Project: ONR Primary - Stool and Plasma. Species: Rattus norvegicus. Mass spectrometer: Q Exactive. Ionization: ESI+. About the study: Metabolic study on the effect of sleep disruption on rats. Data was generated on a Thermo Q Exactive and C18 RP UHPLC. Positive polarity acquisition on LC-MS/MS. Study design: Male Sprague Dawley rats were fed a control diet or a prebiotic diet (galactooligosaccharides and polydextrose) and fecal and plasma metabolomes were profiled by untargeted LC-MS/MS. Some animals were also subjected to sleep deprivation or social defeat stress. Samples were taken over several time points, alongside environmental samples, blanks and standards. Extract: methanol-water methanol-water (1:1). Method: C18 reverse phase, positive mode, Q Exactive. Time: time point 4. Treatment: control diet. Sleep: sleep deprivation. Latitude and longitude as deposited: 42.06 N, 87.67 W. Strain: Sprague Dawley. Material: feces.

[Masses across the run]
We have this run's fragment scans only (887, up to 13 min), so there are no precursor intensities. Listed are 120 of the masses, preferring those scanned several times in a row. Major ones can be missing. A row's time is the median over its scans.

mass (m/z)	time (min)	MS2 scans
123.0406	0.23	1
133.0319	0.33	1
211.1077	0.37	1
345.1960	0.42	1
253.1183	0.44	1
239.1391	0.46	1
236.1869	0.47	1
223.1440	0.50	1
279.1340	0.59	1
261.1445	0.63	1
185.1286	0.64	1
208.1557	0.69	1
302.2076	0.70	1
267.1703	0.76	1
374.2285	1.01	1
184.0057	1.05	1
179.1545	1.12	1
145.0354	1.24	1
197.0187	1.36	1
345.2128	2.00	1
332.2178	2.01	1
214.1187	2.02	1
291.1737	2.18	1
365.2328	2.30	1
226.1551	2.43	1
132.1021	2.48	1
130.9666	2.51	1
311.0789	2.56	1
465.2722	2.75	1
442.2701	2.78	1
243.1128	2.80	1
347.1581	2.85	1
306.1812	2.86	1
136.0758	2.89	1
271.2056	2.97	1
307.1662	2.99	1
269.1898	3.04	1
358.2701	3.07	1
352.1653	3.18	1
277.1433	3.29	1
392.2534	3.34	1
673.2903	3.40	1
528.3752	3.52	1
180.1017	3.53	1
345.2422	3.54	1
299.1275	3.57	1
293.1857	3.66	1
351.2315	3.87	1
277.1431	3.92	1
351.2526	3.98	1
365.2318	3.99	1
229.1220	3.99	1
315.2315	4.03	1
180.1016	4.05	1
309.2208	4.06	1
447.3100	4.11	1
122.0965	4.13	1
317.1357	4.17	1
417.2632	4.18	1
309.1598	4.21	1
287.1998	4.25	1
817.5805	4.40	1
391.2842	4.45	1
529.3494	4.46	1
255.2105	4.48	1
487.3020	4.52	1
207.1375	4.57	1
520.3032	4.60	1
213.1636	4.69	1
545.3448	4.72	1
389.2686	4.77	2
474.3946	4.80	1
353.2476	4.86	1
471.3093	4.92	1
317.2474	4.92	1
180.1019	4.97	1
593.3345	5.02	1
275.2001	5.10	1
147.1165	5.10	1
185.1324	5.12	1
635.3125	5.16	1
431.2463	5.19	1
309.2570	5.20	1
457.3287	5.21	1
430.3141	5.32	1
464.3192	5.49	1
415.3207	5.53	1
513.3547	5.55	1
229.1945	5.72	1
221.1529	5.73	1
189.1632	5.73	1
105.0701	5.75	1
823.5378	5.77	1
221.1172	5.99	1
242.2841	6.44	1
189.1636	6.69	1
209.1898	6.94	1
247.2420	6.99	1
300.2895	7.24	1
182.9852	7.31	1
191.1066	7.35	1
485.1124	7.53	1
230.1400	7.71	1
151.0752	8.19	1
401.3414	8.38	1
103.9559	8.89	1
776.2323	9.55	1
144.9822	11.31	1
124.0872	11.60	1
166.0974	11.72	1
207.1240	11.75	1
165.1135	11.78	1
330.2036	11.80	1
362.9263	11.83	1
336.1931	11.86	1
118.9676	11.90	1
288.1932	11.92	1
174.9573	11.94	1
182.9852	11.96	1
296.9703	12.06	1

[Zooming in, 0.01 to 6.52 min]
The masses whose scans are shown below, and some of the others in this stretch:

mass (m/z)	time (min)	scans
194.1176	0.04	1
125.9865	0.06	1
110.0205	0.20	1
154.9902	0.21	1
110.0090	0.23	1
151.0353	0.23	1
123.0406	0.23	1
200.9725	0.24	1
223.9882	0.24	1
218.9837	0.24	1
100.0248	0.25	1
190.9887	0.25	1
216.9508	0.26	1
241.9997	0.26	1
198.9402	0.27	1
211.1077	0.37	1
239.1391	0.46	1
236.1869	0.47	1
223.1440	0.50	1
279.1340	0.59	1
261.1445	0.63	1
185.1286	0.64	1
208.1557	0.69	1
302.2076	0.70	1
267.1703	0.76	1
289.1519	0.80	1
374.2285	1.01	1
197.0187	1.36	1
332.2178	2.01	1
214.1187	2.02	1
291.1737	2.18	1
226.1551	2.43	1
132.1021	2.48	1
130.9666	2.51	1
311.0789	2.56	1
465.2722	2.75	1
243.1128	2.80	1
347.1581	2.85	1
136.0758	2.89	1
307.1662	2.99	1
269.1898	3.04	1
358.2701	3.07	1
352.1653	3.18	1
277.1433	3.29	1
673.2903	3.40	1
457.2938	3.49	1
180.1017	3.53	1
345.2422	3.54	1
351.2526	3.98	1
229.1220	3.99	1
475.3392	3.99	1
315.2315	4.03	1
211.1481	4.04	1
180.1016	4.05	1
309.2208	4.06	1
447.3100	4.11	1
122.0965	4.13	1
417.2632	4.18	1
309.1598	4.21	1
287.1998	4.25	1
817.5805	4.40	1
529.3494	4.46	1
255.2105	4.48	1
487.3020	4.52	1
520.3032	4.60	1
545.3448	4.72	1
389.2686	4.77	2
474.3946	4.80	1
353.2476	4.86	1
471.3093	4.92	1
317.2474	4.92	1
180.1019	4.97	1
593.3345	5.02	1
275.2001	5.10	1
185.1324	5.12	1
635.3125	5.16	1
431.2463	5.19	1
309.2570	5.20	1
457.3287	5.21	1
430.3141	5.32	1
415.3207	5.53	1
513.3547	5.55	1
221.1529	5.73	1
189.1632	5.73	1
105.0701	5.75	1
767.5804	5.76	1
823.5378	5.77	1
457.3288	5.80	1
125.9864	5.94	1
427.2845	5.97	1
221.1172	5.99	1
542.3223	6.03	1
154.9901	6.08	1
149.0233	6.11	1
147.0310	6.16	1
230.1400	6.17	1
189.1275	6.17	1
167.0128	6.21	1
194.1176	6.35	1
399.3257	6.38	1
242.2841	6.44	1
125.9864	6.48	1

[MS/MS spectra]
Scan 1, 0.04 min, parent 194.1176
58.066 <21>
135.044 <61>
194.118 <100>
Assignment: [M]+ of C11H16NO2; best candidate, uncertain: (4-carboxyphenyl)methyl-trimethylazanium, C[N+](C)(C)Cc1ccc(C(=O)O)cc1. Estimated probability 0.58.
Chance of each structure for C11H16NO2 [M]+: (4-carboxyphenyl)methyl-trimethylazanium, C[N+](C)(C)Cc1ccc(C(=O)O)cc1 0.58 | (3-carboxyphenyl)methyl-trimethylazanium, C[N+](C)(C)Cc1cccc(C(=O)O)c1 0.06 | none of these 0.36
Peak assignments: 58.066 = C3H8N+ | 135.044 = C8H7O2+ (C3H9N lost) | 194.118 = precursor

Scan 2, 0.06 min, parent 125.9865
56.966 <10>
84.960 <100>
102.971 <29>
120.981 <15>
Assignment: Probably not a sample metabolite as such: calcium adduct ion, CaC3H4NO2+. Estimated probability 0.65.

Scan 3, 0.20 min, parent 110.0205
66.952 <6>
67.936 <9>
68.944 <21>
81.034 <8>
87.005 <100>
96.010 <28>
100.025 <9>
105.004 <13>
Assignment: Reads as inorganic or metal-containing ion. Estimated probability 0.92.

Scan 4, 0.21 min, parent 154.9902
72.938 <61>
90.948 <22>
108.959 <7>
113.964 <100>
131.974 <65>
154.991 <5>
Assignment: Reads as inorganic or metal-containing ion. Estimated probability 0.80.

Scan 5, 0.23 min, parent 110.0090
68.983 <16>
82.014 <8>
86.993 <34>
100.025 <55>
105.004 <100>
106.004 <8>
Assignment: Probably not a sample metabolite as such: magnesium adduct ion, MgC3H4NO2+. Estimated probability 0.96.

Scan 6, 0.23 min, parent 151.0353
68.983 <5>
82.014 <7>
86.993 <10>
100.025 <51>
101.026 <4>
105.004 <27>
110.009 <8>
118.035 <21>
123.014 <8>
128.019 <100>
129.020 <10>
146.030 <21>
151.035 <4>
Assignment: Probably not a sample metabolite as such: magnesium adduct ion, MgC5H7N2O2+. Estimated probability 0.79.

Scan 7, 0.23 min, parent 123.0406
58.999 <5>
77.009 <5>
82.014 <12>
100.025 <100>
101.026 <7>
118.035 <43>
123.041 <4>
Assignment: Probably not a sample metabolite as such: magnesium adduct ion, MgC4H7N2O+. Estimated probability 0.89.

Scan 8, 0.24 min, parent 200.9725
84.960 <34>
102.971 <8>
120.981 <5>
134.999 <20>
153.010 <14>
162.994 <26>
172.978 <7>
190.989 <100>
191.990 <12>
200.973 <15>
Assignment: Probably not a sample metabolite as such: calcium adduct ion, CaC8H3NO3+. Estimated probability 0.93.

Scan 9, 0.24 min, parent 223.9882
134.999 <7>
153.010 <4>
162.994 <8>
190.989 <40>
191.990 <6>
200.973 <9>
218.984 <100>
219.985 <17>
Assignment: Reads as metal adduct ion. Estimated probability 0.58.

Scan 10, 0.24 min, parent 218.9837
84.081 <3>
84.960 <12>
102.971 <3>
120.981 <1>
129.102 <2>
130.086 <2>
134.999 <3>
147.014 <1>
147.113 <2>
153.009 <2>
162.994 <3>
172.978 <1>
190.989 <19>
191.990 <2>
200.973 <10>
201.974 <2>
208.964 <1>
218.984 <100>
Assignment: Reads as inorganic or metal-containing ion. This scan alone may not settle the call. Estimated probability 0.78.

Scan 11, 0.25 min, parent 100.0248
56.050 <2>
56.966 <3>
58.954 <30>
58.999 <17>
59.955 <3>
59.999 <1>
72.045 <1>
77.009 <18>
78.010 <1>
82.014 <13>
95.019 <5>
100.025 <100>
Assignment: Probably not a sample metabolite as such: magnesium adduct ion, MgC2H6NO2+. Estimated probability 0.74.

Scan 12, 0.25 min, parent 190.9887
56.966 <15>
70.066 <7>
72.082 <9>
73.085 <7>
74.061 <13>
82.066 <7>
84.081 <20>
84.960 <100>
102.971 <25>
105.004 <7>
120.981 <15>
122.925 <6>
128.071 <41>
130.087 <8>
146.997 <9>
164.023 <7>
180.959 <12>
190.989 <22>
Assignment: Probably not a sample metabolite as such: calcium adduct ion, CaC4H8N2O2Cl+. Estimated probability 0.52.

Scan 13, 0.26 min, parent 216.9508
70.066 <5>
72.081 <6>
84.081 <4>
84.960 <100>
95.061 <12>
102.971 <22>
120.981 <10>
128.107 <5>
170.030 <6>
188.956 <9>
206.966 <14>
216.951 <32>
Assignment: Reads as inorganic or metal-containing ion. This scan alone may not settle the call. Estimated probability 0.78.

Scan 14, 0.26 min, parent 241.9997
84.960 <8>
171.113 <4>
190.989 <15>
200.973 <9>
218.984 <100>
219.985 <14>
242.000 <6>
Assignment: Reads as inorganic or metal-containing ion. Estimated probability 0.80.

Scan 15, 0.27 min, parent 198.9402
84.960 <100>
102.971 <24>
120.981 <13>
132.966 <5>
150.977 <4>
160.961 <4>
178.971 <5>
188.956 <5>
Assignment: Reads as inorganic or metal-containing ion. Estimated probability 0.80.

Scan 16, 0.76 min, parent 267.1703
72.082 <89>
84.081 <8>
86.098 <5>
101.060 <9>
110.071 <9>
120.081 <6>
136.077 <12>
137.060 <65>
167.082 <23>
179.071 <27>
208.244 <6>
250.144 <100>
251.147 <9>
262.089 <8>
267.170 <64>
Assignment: [M+H]+ of C14H22N2O3, probably COc1cc(CCC(=O)NCCCCN)ccc1O. Estimated probability 0.75. Likely class: Phenols.
Chance of each structure for C14H22N2O3 [M+H]+: COc1cc(CCC(=O)NCCCCN)ccc1O 0.75 | none of these 0.25
Peak assignments: 72.082 = C4H10N+ | 84.081 = C5H10N+ | 101.060 = C5H9O2+ | 120.081 = C8H10N+ | 136.077 = C8H10NO+ | 137.060 = C8H9O2+ | 167.082 = C8H11N2O2+ | 179.071 = C10H11O3+ (C4H12N2 lost) | 250.144 = C14H20NO3+ (NH3 lost) | 267.170 = precursor

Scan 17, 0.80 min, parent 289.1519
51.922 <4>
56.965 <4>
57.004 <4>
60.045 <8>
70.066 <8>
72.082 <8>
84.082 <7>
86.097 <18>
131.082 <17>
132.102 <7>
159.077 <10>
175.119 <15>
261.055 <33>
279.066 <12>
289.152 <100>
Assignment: Elutes with scan 16, and together they fit one molecule, C14H22N2O3, as [M+H]+ there and [M+Na]+ here. So this ion is probably C14H22N2NaO3+.
Peak assignments: 60.045 = C2H6NO+ | 70.066 = C4H8N+ | 72.082 = C4H10N+ | 84.082 = C5H10N+ | 86.097 = C5H12N+ | 131.082 = C5H11N2O2+ | 132.102 = C6H14NO2+ | 159.077 = C6H11N2O3+ | 289.152 = precursor

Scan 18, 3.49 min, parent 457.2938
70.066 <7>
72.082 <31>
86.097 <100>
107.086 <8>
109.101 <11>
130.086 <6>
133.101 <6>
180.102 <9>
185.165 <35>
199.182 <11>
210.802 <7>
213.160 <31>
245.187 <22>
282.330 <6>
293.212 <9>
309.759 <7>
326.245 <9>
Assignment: Small ions: 133.101 C10H13+, 130.086 C6H12NO2+, 109.101 C8H13+, 107.086 C8H11+, 86.097 C5H12N+, 72.082 C4H10N+, 70.066 C4H8N+.

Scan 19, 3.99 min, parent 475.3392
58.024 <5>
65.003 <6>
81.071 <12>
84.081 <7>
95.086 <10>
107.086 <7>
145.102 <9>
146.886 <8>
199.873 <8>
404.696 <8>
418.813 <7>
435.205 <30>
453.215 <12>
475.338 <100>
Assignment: Small ions: 145.102 C11H13+, 107.086 C8H11+, 95.086 C7H11+, 84.081 C5H10N+, 81.071 C6H9+.

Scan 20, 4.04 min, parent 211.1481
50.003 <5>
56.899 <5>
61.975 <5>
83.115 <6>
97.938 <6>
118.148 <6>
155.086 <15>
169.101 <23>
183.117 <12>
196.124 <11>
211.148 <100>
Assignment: Composition C16H19+; not identified further. This scan alone may not settle the call. Estimated probability 0.98.
Peak assignments: 155.086 = C12H11+ (C4H8 lost) | 169.101 = C13H13+ (C3H6 lost) | 183.117 = C14H15+ (C2H4 lost) | 211.148 = precursor

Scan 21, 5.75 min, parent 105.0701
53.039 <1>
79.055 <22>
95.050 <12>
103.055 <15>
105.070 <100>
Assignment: Composition C8H9+; not identified further.

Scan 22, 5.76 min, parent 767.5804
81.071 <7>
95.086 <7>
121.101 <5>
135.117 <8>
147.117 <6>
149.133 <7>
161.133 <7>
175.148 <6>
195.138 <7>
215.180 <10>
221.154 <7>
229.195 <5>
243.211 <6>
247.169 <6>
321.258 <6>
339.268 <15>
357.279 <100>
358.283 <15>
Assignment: Tentatively CC(CCC(=O)OC1CCC2(C)C(CCC3C2CC(O)C2(C)C(C(C)CCC(=O)O)CCC32)C1)C1CCC2C3CCC4CC(O)CCC4(C)C3CC(O)C12C or a related isomer (C48H78O7, [M+H]+). Estimated probability 0.51. Likely class: Steroids and steroid derivatives.
Peak assignments: 81.071 = C6H9+ | 95.086 = C7H11+ | 121.101 = C9H13+ | 135.117 = C10H15+ | 147.117 = C11H15+ | 149.133 = C11H17+ | 161.133 = C12H17+ | 175.148 = C13H19+ | 195.138 = C12H19O2+ | 215.180 = C16H23+ | 221.154 = C14H21O2+ | 229.195 = C17H25+ | 243.211 = C18H27+ | 247.169 = C16H23O2+ | 321.258 = C24H33+ | 339.268 = C24H35O+ | 357.279 = C24H37O2+

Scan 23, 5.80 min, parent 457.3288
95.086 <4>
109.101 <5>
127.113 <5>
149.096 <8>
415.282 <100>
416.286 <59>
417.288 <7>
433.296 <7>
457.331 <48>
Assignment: Tentative composition C27H46NaO4+. Estimated probability 0.58.
Chance of each structure for C27H46O4 [M+Na]+: CC(C)OC1CC2CC(O)CCC2(C)C2CCC3(C)C(C(C)CCC(=O)O)CCC3C12 0.04 | CC(C)OC(=O)CCC(C)C1CCC2C3C(O)CC4CC(O)CCC4(C)C3CCC12C 0.03 | CC(C)OC(=O)CCC(C)C1CCC2C3CCC4CC(O)CCC4(C)C3CC(O)C12C (in silico) 0.03 | none of these 0.90
Peak assignments: 95.086 = C7H11+ | 109.101 = C8H13+ | 127.113 = C8H15O+ | 149.096 = C10H13O+ | 415.282 = C24H40NaO4+ (C3H6 lost) | 457.331 = precursor

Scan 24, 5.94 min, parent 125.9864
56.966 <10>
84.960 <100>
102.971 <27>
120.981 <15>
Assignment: Probably not a sample metabolite as such: calcium adduct ion, CaC3H4NO2+. Estimated probability 0.65.

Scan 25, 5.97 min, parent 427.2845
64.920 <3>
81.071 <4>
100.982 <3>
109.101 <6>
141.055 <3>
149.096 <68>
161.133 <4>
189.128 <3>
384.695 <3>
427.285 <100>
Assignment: Tentative composition C27H39O4+. Estimated probability 0.86.
Peak assignments: 81.071 = C6H9+ | 109.101 = C8H13+ | 141.055 = C7H9O3+ | 149.096 = C10H13O+ | 161.133 = C12H17+ | 189.128 = C13H17O+ | 427.285 = precursor

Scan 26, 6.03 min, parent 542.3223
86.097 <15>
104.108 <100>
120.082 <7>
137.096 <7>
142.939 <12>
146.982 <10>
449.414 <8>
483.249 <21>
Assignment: Likely formula C26H50NO7P ([M+Na]+, ion C26H50NNaO7P+). Estimated probability 0.93. Likely class: Glycerophospholipids.
Peak assignments: 86.097 = C5H12N+ | 104.108 = C5H14NO+ | 120.082 = C8H10N+ | 137.096 = C9H13O+ | 146.982 = C2H5NaO4P+ | 483.249 = C23H41NaO7P+ (C3H9N lost)

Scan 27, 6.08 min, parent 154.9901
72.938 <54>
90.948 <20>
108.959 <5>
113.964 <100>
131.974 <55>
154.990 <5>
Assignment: Reads as inorganic or metal-containing ion. Estimated probability 0.80.

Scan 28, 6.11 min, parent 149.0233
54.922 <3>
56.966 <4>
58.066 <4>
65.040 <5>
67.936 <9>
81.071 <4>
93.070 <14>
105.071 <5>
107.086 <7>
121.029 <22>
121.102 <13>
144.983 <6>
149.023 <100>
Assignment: Composition C8H5O3+; not identified further.

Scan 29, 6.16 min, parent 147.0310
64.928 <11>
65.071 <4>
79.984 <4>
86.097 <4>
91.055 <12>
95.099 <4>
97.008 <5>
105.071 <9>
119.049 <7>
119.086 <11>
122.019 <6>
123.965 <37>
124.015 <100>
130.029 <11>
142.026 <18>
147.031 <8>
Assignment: Unassigned.

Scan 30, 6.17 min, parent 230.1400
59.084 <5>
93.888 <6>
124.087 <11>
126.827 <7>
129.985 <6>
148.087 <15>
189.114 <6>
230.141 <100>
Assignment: Composition C12H16N5+; not identified further. This scan alone may not settle the call. Estimated probability 0.98.
Peak assignments: 124.087 = C6H10N3+ | 148.087 = C8H10N3+ (C4H6N2 lost) | 189.114 = C10H13N4+ (C2H3N lost) | 230.141 = precursor

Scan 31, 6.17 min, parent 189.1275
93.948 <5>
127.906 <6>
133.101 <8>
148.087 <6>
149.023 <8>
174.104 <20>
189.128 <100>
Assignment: Tentative composition C13H17O+. Estimated probability 0.63.
Peak assignments: 133.101 = C10H13+ (C3H4O lost) | 174.104 = C12H14O+• | 189.128 = precursor

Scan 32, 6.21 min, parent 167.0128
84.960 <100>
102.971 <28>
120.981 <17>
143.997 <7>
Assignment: Reads as inorganic or metal-containing ion. Estimated probability 0.80.

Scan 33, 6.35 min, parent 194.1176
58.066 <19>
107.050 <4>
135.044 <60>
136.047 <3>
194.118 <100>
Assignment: [M]+ of C11H16NO2; best candidate, uncertain: (4-carboxyphenyl)methyl-trimethylazanium, C[N+](C)(C)Cc1ccc(C(=O)O)cc1. Estimated probability 0.57.
Chance of each structure for C11H16NO2 [M]+: (4-carboxyphenyl)methyl-trimethylazanium, C[N+](C)(C)Cc1ccc(C(=O)O)cc1 0.57 | (3-carboxyphenyl)methyl-trimethylazanium, C[N+](C)(C)Cc1cccc(C(=O)O)c1 0.06 | none of these 0.37
Peak assignments: 58.066 = C3H8N+ | 107.050 = C7H7O+ (C4H9NO lost) | 135.044 = C8H7O2+ (C3H9N lost) | 194.118 = precursor

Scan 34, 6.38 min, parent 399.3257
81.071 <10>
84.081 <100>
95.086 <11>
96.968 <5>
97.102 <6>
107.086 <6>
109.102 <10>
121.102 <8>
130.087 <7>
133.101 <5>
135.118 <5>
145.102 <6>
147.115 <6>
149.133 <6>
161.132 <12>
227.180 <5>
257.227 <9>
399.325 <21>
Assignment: Small ions: 161.132 C12H17+, 149.133 C11H17+, 145.102 C11H13+, 135.118 C10H15+, 133.101 C10H13+, 130.087 C6H12NO2+, 121.102 C9H13+, 109.102 C8H13+, 107.086 C8H11+, 97.102 C7H13+, 95.086 C7H11+, 84.081 C5H10N+, 81.071 C6H9+.

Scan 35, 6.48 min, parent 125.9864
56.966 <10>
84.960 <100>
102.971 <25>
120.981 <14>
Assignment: Probably not a sample metabolite as such: calcium adduct ion, CaC3H4NO2+. Estimated probability 0.65.

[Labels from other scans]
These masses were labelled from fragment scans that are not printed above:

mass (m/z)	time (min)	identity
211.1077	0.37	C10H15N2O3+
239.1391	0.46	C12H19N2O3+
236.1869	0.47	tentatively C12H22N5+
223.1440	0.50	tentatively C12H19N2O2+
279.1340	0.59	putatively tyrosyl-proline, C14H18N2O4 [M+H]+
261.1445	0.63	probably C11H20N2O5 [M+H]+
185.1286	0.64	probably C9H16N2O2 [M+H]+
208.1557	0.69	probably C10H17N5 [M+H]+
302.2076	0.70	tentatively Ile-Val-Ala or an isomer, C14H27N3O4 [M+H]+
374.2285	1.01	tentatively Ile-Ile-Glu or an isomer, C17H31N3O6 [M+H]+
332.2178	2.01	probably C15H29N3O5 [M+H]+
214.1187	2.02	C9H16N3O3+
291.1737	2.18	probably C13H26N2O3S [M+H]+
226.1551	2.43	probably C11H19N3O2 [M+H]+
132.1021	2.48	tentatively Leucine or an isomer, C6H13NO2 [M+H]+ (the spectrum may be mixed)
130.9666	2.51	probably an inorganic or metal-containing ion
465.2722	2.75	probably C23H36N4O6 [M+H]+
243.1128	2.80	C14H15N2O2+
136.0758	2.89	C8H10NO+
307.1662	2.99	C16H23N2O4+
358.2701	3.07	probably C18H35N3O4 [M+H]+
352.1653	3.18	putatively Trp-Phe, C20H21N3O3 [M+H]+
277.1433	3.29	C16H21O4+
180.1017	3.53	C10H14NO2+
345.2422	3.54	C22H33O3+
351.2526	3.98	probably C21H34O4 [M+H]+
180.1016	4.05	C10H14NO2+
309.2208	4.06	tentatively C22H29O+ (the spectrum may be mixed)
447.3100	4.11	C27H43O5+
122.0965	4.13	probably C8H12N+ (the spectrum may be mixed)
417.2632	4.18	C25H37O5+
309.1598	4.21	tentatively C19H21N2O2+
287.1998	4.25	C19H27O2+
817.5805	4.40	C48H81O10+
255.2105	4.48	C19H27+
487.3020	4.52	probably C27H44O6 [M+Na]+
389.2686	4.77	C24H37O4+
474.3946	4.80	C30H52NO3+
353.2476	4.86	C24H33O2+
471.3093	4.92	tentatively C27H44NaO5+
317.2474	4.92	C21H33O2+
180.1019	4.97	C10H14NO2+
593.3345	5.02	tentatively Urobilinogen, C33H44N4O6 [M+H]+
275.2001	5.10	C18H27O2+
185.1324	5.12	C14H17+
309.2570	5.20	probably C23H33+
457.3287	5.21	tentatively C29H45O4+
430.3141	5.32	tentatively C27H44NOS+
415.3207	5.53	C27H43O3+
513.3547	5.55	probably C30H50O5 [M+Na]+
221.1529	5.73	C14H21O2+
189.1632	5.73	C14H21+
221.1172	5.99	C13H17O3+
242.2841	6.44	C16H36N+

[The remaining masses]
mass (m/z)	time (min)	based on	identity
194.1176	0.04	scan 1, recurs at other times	tentatively (4-carboxyphenyl)methyl-trimethylazanium, C11H16NO2 [M]+, usually a lab contaminant (perhaps background, or a peak's tail)
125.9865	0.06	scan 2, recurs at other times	probably a calcium adduct ion (perhaps background, or a peak's tail)
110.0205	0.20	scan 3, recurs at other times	probably an inorganic or metal-containing ion (perhaps background, or a peak's tail)
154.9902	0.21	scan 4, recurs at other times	probably an inorganic or metal-containing ion (perhaps background, or a peak's tail)
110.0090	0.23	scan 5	probably a magnesium adduct ion
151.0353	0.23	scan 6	probably a magnesium adduct ion
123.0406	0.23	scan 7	probably a magnesium adduct ion
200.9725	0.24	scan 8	probably a calcium adduct ion
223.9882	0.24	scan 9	probably a metal adduct ion
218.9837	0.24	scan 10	probably an inorganic or metal-containing ion
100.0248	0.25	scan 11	probably a magnesium adduct ion
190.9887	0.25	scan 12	probably a calcium adduct ion
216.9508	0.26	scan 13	probably an inorganic or metal-containing ion
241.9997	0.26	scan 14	probably an inorganic or metal-containing ion
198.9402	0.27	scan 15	probably an inorganic or metal-containing ion
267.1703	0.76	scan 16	likely COc1cc(CCC(=O)NCCCCN)ccc1O, C14H22N2O3 [M+H]+
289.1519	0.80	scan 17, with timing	probably [M+Na]+ of the molecule that gives 267.1703 (likely COc1cc(CCC(=O)NCCCCN)ccc1O)
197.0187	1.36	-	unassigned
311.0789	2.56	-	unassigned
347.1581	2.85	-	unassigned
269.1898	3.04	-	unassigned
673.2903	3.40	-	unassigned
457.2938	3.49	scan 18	unassigned
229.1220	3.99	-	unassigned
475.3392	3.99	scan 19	unassigned
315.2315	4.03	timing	probably [M+H-2H2O]+ of the molecule that gives 351.2526 (C21H34O4)
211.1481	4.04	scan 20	probably C16H19+
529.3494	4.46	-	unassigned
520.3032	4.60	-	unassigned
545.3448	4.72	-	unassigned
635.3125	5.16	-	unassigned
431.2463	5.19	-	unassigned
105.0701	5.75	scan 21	probably C8H9+
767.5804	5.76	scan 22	tentatively CC(CCC(=O)OC1CCC2(C)C(CCC3C2CC(O)C2(C)C(C(C)CCC(=O)O)CCC32)C1)C1CCC2C3CCC4CC(O)CCC4(C)C3CC(O)C12C or an isomer, C48H78O7 [M+H]+
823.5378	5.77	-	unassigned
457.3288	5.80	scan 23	tentatively C27H46NaO4+
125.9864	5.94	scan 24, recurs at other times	probably a calcium adduct ion (perhaps background, or a peak's tail)
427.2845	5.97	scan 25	tentatively C27H39O4+
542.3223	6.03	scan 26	probably C26H50NO7P [M+Na]+
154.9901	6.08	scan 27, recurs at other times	probably an inorganic or metal-containing ion (perhaps background, or a peak's tail)
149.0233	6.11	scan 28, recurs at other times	probably C8H5O3+ (perhaps background, or a peak's tail)
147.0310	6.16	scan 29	unassigned
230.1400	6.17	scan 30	probably C12H16N5+
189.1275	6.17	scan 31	tentatively C13H17O+
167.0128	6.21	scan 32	probably an inorganic or metal-containing ion
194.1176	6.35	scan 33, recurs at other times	tentatively (4-carboxyphenyl)methyl-trimethylazanium, C11H16NO2 [M]+, usually a lab contaminant (perhaps background, or a peak's tail)
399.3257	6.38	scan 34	unassigned
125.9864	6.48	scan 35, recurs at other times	probably a calcium adduct ion (perhaps background, or a peak's tail)

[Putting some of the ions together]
- At 0.76 min, 2 masses probably come from one molecule, likely COc1cc(CCC(=O)NCCCCN)ccc1O (C14H22N2O3): 267.1703 [M+H]+ and 289.1519 [M+Na]+.
- At 3.98 min, 2 masses probably come from one molecule, C21H34O4: 351.2526 [M+H]+ and 315.2315 [M+H-2H2O]+.